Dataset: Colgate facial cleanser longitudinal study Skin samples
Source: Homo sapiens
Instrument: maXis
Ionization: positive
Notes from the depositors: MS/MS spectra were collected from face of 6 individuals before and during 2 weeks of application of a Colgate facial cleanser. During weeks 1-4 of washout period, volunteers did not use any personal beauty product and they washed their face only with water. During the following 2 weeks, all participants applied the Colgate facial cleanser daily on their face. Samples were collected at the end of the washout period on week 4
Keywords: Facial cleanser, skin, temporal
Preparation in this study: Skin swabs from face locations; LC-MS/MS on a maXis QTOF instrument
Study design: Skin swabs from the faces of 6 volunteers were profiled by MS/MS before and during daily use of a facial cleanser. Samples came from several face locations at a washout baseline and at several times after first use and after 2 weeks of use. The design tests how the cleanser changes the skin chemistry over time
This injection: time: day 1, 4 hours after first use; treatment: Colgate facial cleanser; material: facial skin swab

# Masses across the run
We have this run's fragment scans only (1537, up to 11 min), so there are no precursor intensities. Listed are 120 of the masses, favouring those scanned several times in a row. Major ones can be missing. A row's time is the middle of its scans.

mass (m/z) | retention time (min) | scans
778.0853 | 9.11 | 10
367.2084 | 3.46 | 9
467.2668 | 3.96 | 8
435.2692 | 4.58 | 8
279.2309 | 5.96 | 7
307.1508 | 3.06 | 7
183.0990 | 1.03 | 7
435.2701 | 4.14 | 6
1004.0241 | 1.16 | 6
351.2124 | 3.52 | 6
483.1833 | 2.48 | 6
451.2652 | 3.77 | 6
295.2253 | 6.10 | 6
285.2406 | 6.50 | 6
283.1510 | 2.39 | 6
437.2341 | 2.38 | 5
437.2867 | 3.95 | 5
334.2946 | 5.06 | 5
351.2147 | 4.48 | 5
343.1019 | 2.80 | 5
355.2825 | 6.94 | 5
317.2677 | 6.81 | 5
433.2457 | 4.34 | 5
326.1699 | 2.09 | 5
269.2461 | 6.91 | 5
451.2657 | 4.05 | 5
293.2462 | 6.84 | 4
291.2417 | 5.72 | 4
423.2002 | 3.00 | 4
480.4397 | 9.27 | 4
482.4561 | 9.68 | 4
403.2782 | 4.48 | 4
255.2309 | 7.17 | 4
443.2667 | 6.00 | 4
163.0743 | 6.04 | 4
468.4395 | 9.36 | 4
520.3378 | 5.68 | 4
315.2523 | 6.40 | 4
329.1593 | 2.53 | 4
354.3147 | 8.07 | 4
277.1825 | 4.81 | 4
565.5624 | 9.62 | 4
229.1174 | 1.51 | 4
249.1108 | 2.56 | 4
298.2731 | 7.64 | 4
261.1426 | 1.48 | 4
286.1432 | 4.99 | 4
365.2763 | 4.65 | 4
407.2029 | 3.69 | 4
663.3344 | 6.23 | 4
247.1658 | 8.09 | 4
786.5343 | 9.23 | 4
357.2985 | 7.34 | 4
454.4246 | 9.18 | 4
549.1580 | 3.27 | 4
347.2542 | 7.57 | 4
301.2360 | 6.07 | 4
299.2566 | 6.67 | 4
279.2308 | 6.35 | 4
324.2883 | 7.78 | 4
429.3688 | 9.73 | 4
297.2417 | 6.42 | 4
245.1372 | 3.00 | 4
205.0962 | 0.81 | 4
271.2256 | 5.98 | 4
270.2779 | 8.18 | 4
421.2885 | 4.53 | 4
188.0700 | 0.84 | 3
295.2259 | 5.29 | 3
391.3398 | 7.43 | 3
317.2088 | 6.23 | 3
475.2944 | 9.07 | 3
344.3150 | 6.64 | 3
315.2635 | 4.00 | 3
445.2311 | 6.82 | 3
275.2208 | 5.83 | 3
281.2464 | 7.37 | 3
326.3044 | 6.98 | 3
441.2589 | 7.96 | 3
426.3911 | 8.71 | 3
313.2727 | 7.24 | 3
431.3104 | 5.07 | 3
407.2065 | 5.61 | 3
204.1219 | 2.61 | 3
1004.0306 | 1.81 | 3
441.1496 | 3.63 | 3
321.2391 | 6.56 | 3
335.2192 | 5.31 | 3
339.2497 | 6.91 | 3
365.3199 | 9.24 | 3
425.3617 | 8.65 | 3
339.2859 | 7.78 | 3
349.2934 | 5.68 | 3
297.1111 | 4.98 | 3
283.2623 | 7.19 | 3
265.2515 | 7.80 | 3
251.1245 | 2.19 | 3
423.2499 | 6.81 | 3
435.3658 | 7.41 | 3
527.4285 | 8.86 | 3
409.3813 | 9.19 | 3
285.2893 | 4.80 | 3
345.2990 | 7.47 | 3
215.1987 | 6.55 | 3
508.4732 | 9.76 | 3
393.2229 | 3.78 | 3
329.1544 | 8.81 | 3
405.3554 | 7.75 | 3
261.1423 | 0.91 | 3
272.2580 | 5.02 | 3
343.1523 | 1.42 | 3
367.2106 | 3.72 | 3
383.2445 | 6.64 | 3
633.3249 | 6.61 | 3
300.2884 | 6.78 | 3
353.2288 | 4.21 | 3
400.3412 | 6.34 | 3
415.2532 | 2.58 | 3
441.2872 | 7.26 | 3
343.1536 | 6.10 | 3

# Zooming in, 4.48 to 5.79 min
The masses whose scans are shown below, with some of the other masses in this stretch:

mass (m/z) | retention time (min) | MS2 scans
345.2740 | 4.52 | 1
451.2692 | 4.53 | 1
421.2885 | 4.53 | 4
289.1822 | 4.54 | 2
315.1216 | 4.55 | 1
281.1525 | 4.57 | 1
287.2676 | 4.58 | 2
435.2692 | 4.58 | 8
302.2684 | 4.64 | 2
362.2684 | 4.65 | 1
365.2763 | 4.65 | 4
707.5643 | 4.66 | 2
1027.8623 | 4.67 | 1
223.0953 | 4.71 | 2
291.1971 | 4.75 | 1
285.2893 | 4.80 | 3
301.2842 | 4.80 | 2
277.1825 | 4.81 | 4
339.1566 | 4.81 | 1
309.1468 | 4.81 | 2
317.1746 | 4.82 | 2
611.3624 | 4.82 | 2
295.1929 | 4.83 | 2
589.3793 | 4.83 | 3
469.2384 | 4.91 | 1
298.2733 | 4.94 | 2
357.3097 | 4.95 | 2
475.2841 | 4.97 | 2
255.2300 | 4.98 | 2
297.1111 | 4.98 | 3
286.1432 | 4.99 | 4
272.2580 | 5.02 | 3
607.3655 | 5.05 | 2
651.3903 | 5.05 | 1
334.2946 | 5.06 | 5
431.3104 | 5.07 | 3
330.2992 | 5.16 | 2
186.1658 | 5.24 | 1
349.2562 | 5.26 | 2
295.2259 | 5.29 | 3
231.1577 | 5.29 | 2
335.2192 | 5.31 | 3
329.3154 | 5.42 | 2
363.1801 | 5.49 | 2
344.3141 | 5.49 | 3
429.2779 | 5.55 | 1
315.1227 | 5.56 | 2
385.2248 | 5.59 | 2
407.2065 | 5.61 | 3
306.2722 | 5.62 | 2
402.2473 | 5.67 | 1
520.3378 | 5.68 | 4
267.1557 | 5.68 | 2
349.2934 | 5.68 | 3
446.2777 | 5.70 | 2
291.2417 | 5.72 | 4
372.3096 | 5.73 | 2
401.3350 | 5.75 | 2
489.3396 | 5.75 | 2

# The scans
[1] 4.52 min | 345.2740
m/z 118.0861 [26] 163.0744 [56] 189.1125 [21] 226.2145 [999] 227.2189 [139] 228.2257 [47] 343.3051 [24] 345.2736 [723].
[M+H]+ of C18H36N2O4; a weak lead is CCCCCCCCCCCC(=O)NCCN(CCO)CC(=O)O or something close to it. This scan alone may not settle the call.
Peaks:
- 163.0744 = C10H11O2+
- 226.2145 = C14H28NO+ (loss of C4H9NO3)
- 345.2736 = precursor

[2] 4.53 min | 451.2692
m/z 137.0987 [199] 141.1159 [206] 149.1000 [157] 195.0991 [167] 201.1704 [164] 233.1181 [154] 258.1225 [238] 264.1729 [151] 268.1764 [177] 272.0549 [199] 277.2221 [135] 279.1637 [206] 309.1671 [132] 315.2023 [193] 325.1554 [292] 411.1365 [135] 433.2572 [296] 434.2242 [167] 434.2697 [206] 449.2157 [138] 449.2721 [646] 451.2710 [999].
Neutral losses: H2O to 433.2572.

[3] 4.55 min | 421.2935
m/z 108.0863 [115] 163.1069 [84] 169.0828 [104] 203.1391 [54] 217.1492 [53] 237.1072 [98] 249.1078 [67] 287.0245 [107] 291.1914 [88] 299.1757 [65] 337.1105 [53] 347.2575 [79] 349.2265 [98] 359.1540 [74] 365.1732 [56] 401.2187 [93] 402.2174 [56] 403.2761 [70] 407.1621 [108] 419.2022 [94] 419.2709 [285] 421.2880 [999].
Tentative composition C20H41N2O7+. Another ion of the same compound would help confirm this.

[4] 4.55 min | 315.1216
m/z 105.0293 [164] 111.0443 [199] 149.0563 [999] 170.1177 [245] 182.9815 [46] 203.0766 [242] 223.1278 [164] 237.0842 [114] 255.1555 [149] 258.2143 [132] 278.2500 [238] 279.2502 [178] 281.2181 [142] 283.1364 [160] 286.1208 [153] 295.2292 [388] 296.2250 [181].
Tentative composition C18H19O5+. This scan alone may not settle the call. Much of the strong signal is not assigned to this ion.

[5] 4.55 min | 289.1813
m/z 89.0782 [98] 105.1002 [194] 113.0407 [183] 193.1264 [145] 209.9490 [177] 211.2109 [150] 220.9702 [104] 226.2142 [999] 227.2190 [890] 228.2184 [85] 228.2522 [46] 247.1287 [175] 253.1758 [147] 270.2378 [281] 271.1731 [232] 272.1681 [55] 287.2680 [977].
Tentative composition C15H29O3S+. This scan alone may not settle the call. Much of the strong signal is not assigned to this ion.

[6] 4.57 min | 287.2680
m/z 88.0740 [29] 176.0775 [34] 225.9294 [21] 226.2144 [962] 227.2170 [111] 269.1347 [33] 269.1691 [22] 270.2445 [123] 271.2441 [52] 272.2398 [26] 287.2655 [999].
Formula candidates: C16H35N2O2+, score 0.71. The first would be C16H34N2O2 as [M+H]+. Under C16H35N2O2+: assigned ions: 270.2445 C16H32NO2+, 226.2144 C14H28NO+.

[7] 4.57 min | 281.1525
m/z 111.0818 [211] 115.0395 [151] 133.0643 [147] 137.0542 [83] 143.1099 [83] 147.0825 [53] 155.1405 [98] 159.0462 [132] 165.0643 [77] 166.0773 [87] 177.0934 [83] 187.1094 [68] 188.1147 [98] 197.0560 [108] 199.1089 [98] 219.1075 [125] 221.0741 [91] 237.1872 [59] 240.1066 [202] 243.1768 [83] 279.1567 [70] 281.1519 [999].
The ion is C19H21O2+. This scan alone may not settle the call.

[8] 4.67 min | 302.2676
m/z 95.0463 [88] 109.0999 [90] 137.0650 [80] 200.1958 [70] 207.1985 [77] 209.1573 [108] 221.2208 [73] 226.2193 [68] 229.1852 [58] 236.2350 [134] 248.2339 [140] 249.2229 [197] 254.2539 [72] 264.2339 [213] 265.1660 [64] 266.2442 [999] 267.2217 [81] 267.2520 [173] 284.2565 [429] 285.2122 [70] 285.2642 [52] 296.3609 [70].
Tentative composition C17H36NO3+. This scan alone may not settle the call.

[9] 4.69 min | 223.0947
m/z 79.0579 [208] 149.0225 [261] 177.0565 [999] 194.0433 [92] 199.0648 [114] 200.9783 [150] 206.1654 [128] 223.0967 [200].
The ion is C12H15O4+. This scan alone may not settle the call. Much of the strong signal is not assigned to this ion.

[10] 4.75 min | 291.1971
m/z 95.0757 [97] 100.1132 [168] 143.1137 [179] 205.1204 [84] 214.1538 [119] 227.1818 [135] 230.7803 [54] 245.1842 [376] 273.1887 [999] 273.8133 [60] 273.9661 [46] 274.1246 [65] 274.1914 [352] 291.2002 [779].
Neutral losses: CH2O2 + H2O to 227.1818. Small ions: 100.1132 C6H14N+.

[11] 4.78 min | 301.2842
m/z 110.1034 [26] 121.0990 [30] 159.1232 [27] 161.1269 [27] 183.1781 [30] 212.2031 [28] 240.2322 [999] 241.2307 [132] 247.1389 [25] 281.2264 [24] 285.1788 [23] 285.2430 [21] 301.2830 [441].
Ion C17H37N2O2+, likely [M+H]+ of C17H36N2O2; structure open. This scan alone may not settle the call.
Peaks:
- 240.2322 = C15H30NO+ (loss of C2H7NO)
- 301.2830 = precursor
Structure candidates for C17H36N2O2 [M+H]+, most likely first:
- lauramidopropyl dimethylamine oxide, CCCCCCCCCCCC(=O)NCCC[N+](C)(C)[O-] (0.45)
- none of these (0.55)

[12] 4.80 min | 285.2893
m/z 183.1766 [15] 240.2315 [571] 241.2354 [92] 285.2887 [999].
Ion C17H37N2O+, likely [M+H]+ of C17H36N2O; structure open. This scan alone may not settle the call.
Peaks:
- 240.2315 = C15H30NO+ (loss of C2H7N)
- 285.2887 = precursor
Structure candidates for C17H36N2O [M+H]+, most likely first:
- N-[3-(Dimethylamino)propyl]dodecanamide, CCCCCCCCCCCC(=O)NCCCN(C)C (0.09)
- N-[2-(dimethylamino)ethyl]tridecanamide, CCCCCCCCCCCCC(=O)NCCN(C)C (0.04)
- N-[3-(ethylamino)propyl]dodecanamide, CCCCCCCCCCCC(=O)NCCCNCC (0.03)
- none of these (0.84)

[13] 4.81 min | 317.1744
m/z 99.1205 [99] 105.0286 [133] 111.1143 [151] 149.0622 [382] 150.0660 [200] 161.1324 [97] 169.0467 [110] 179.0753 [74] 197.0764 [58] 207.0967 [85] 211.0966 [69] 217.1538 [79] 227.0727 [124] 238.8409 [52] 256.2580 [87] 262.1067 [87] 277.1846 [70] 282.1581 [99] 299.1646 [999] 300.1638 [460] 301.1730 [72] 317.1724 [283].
Tentative composition C14H30NaO4S+. Another ion of the same compound would help confirm this.
Peaks:
- 149.0622 = C6H13O2S+ (loss of C8H17NaO2)
- 161.1324 = C12H17+
- 277.1846 = C14H29O3S+ (loss of HNaO)
- 299.1646 = C14H28NaO3S+ (loss of H2O)
- 317.1724 = precursor

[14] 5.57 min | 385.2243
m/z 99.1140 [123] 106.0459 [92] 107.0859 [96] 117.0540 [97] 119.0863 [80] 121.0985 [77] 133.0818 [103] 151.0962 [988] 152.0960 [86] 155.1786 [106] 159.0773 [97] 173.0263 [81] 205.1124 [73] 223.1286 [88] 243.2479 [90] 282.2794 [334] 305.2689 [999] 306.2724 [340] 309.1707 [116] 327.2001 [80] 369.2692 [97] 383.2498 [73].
[M+H]+ of C17H36O7S; a weak lead is 2-[2-(2-undecoxyethoxy)ethoxy]ethyl hydrogen sulfate, CCCCCCCCCCCOCCOCCOCCOS(=O)(=O)O or something close to it. Class: Organic sulfuric acids and derivatives. This scan alone may not settle the call.
Peaks:
- 107.0859 = C8H11+
- 117.0540 = C5H9O3+
- 119.0863 = C9H11+
- 151.0962 = C6H15O4+
- 155.1786 = C11H23+
- 173.0263 = C7H9O3S+
- 305.2689 = C17H37O4+ (loss of SO3)
- 309.1707 = C14H29O5S+ (loss of C3H8O2)

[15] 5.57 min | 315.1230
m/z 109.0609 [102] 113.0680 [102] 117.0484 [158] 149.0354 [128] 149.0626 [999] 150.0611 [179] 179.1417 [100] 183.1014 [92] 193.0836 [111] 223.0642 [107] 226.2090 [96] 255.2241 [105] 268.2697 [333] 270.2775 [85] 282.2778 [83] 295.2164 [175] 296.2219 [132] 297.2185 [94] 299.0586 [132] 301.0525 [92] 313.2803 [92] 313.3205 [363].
Tentative composition C18H19O5+. This scan alone may not settle the call. Much of the strong signal is not assigned to this ion.

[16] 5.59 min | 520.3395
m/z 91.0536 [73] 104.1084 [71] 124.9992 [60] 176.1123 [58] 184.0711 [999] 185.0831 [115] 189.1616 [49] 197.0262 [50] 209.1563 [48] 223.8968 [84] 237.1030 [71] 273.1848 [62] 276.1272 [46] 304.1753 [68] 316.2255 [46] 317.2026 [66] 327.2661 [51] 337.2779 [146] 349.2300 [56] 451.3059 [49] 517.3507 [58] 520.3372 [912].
Tentative composition C26H51NO7P+. This scan alone may not settle the call.

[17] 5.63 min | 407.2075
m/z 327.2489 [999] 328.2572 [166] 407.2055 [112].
Elutes with scan 14, and the two masses fit one molecule, C17H36O7S, as [M+H]+ there and [M+Na]+ here. The ion is then C17H36NaO7S+.
Peaks:
- 327.2489 = C17H36NaO4+ (loss of SO3)
- 407.2055 = precursor
Structure candidates for C17H36O7S [M+Na]+, most likely first:
- 2-[2-(2-undecoxyethoxy)ethoxy]ethyl hydrogen sulfate, CCCCCCCCCCCOCCOCCOCCOS(=O)(=O)O (0.38)
- none of these (0.62)

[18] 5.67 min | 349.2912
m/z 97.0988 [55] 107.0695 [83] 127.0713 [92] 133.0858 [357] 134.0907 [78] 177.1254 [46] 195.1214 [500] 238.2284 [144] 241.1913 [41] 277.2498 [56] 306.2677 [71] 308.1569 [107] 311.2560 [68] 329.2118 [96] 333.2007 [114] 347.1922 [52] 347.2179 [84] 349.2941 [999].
Ion C19H41O5+, likely [M+H]+ of C19H40O5; structure open. This scan alone may not settle the call.
Peaks:
- 107.0695 = C4H11O3+
- 195.1214 = C8H19O5+ (loss of C11H22)
- 349.2941 = precursor
Structure candidates for C19H40O5 [M+H]+, most likely first:
- 2-[2-[2-(2-undecoxyethoxy)ethoxy]ethoxy]ethanol, CCCCCCCCCCCOCCOCCOCCOCCO (0.29)
- 2-[2-[2-[2-(3-methyldecoxy)ethoxy]ethoxy]ethoxy]ethanol, CCCCCCCC(C)CCOCCOCCOCCOCCO (0.06)
- 2-[2-[2-[2-(2-methyldecoxy)ethoxy]ethoxy]ethoxy]ethanol, CCCCCCCCC(C)COCCOCCOCCOCCO (0.04)
- 2-[2-[2-(2-undecan-5-yloxyethoxy)ethoxy]ethoxy]ethanol, CCCCCCC(CCCC)OCCOCCOCCOCCO (0.04)
- 2-[2-[2-[2-(2-ethylnonoxy)ethoxy]ethoxy]ethoxy]ethanol, CCCCCCCC(CC)COCCOCCOCCOCCO (0.03)
- none of these (0.54)

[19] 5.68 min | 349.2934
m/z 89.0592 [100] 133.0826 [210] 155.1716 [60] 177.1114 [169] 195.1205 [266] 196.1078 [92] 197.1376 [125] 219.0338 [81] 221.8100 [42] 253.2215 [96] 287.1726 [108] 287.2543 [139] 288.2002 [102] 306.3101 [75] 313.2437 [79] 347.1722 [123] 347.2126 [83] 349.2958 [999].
The ion is C19H41O5+. This scan alone may not settle the call.

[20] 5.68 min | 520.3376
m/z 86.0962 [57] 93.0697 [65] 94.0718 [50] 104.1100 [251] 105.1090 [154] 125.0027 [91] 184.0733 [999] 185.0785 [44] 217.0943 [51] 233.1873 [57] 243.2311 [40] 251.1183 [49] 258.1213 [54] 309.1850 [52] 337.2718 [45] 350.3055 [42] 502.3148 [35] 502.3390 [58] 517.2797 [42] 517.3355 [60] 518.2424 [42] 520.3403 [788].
Tentatively the lipid LPC 18:2 (C26H50NO7P, [M+H]+).
Peaks:
- 86.0962 = C5H12N+
- 93.0697 = C7H9+
- 184.0733 = C5H15NO4P+
- 243.2311 = C15H31O2+
- 337.2718 = C21H37O3+ (loss of C5H14NO4P)
- 350.3055 = C22H40NO2+ (loss of C4H11O5P)
- 520.3403 = precursor

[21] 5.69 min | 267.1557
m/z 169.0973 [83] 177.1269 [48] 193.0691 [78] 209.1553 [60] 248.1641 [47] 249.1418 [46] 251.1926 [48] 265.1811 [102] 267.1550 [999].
The ion is C13H24NaO4+. Another ion of the same compound would help confirm this.

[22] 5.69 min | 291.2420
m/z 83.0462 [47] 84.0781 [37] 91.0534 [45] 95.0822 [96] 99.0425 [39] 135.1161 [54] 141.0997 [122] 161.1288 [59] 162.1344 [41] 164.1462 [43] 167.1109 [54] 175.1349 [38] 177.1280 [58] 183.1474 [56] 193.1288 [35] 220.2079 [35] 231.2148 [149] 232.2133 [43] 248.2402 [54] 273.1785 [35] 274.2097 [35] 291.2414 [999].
The ion is C18H31N2O+. This scan alone may not settle the call.

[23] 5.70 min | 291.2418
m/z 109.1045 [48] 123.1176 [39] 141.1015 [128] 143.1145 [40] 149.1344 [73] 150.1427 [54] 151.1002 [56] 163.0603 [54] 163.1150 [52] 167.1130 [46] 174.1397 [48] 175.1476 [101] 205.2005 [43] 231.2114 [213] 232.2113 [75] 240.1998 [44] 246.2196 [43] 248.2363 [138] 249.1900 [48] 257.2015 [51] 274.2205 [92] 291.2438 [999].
Tentative composition C18H31N2O+.
Peaks:
- 123.1176 = C9H15+ (loss of C9H16N2O)
- 141.1015 = C7H13N2O+ (loss of C11H18)
- 175.1476 = C13H19+ (loss of C5H12N2O)
- 231.2114 = C17H27+ (loss of CH4N2O)
- 246.2196 = C17H28N+ (loss of CH3NO)
- 248.2363 = C17H30N+ (loss of HNCO)
- 257.2015 = C17H25N2+
- 291.2438 = precursor

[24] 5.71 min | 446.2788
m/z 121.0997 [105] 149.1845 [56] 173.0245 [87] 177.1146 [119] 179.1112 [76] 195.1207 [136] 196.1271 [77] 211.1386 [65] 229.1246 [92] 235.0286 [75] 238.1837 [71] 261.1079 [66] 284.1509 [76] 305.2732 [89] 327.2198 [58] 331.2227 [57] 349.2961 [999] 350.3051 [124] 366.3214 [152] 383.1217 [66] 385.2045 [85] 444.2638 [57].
Ion C19H44NO8S+, likely [M+NH4]+ of C19H40O8S; structure open. This scan alone may not settle the call.
Peaks:
- 121.0997 = C9H13+
- 179.1112 = C8H19O2S+
- 195.1207 = C12H19S+
- 229.1246 = C12H21O2S+
- 284.1509 = C11H26NO5S+ (loss of C8H18O3)
- 349.2961 = C19H41O5+ (loss of H3NO3S)
Structure candidates for C19H40O8S [M+NH4]+, most likely first:
- CCCCCCCCCCCOCCOCCOCCOCCOS(=O)(=O)O (0.43)
- none of these (0.57)

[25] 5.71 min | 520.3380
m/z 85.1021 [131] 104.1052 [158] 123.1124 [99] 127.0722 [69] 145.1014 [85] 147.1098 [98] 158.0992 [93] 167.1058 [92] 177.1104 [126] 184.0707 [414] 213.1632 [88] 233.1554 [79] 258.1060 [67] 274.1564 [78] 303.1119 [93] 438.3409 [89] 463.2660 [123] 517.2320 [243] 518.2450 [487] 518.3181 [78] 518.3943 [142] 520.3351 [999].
Tentative composition C26H51NO7P+.

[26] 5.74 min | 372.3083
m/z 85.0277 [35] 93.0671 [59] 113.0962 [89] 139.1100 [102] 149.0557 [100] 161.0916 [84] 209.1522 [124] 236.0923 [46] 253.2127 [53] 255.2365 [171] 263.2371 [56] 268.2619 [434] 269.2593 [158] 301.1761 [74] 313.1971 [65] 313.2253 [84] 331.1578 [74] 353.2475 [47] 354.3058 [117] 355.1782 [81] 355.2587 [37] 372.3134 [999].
Tentative composition C21H42NO4+. This scan alone may not settle the call.

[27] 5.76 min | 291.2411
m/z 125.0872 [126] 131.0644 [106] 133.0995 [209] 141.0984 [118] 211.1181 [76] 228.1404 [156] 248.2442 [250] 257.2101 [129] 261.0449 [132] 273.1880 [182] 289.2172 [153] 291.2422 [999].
The ion is C18H31N2O+. This scan alone may not settle the call.

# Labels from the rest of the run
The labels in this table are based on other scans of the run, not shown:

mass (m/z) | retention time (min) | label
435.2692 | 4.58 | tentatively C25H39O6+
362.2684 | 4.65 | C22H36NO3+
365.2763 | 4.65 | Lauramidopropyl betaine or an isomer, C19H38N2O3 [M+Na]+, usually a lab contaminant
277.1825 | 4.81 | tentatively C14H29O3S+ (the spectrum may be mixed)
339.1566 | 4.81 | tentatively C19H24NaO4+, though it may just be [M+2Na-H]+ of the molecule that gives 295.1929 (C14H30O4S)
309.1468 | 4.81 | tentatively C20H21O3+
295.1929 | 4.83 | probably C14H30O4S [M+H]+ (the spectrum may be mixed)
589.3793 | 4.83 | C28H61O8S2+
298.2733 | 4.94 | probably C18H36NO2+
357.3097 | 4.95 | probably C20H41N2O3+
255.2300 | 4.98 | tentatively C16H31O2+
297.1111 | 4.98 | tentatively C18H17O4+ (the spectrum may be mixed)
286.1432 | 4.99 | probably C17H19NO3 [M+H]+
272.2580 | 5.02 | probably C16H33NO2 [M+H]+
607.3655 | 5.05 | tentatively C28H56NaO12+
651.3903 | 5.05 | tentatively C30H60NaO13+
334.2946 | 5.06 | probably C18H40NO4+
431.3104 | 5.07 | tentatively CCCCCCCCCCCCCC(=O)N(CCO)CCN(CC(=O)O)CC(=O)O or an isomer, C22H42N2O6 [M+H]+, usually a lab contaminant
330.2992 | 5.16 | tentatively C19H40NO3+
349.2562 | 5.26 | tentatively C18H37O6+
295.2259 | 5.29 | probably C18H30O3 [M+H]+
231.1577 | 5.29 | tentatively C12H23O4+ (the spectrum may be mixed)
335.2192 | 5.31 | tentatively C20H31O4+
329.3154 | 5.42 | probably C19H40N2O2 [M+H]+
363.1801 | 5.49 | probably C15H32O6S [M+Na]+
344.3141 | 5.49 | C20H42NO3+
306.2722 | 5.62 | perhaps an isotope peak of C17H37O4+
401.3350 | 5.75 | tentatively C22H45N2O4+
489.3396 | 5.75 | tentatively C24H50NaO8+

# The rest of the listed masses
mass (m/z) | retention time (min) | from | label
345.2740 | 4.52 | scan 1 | tentatively CCCCCCCCCCCC(=O)NCCN(CCO)CC(=O)O or an isomer, C18H36N2O4 [M+H]+, usually a lab contaminant
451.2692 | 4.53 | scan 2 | unassigned
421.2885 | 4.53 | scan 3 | tentatively C20H41N2O7+
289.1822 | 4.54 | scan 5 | tentatively C15H29O3S+ (the spectrum may be mixed)
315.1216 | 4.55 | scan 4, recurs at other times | tentatively C18H19O5+ (the spectrum may be mixed) (perhaps background, or a peak's tail)
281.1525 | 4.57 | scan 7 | probably C19H21O2+
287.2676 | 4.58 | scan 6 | unassigned
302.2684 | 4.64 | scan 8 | tentatively C17H36NO3+
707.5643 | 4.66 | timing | probably [2M+Na]+ of the molecule that gives 365.2763 (Lauramidopropyl betaine or an isomer), usually a lab contaminant
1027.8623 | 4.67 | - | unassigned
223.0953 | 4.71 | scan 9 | probably C12H15O4+ (the spectrum may be mixed)
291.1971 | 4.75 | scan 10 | unassigned
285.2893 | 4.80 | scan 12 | probably C17H36N2O [M+H]+
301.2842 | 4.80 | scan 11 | probably C17H36N2O2 [M+H]+
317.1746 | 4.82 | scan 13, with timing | probably [M+Na]+ of the molecule that gives 295.1929 (C14H30O4S)
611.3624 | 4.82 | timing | probably [2M+Na]+ of the molecule that gives 295.1929 (C14H30O4S)
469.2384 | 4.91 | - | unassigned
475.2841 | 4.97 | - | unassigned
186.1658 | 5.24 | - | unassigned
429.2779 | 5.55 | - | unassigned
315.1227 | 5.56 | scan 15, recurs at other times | tentatively C18H19O5+ (the spectrum may be mixed) (perhaps background, or a peak's tail)
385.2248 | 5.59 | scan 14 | tentatively 2-[2-(2-undecoxyethoxy)ethoxy]ethyl hydrogen sulfate or an isomer, C17H36O7S [M+H]+, usually a lab contaminant
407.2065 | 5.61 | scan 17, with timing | probably [M+Na]+ of the molecule that gives 385.2248 (C17H36O7S), usually a lab contaminant
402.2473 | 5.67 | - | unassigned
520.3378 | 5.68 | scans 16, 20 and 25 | tentatively LPC 18:2, C26H50NO7P [M+H]+
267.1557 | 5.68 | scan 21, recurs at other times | probably C13H24NaO4+ (perhaps background, or a peak's tail)
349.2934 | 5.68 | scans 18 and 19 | probably C19H40O5 [M+H]+
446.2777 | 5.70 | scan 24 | probably C19H40O8S [M+NH4]+
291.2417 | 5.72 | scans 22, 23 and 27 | probably C18H31N2O+
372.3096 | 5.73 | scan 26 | tentatively C21H42NO4+

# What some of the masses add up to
- At 4.65 min, 2 masses probably come from one molecule, Lauramidopropyl betaine or an isomer (C19H38N2O3), usually a lab contaminant: 365.2763 [M+Na]+ and 707.5643 [2M+Na]+.
- At 4.83 min, 3 masses probably come from one molecule, C14H30O4S: 295.1929 [M+H]+, 317.1746 [M+Na]+ and 611.3624 [2M+Na]+.
- At 5.59 min, 2 masses probably come from one molecule, tentatively 2-[2-(2-undecoxyethoxy)ethoxy]ethyl hydrogen sulfate or an isomer (C17H36O7S), usually a lab contaminant: 385.2248 [M+H]+ and 407.2065 [M+Na]+.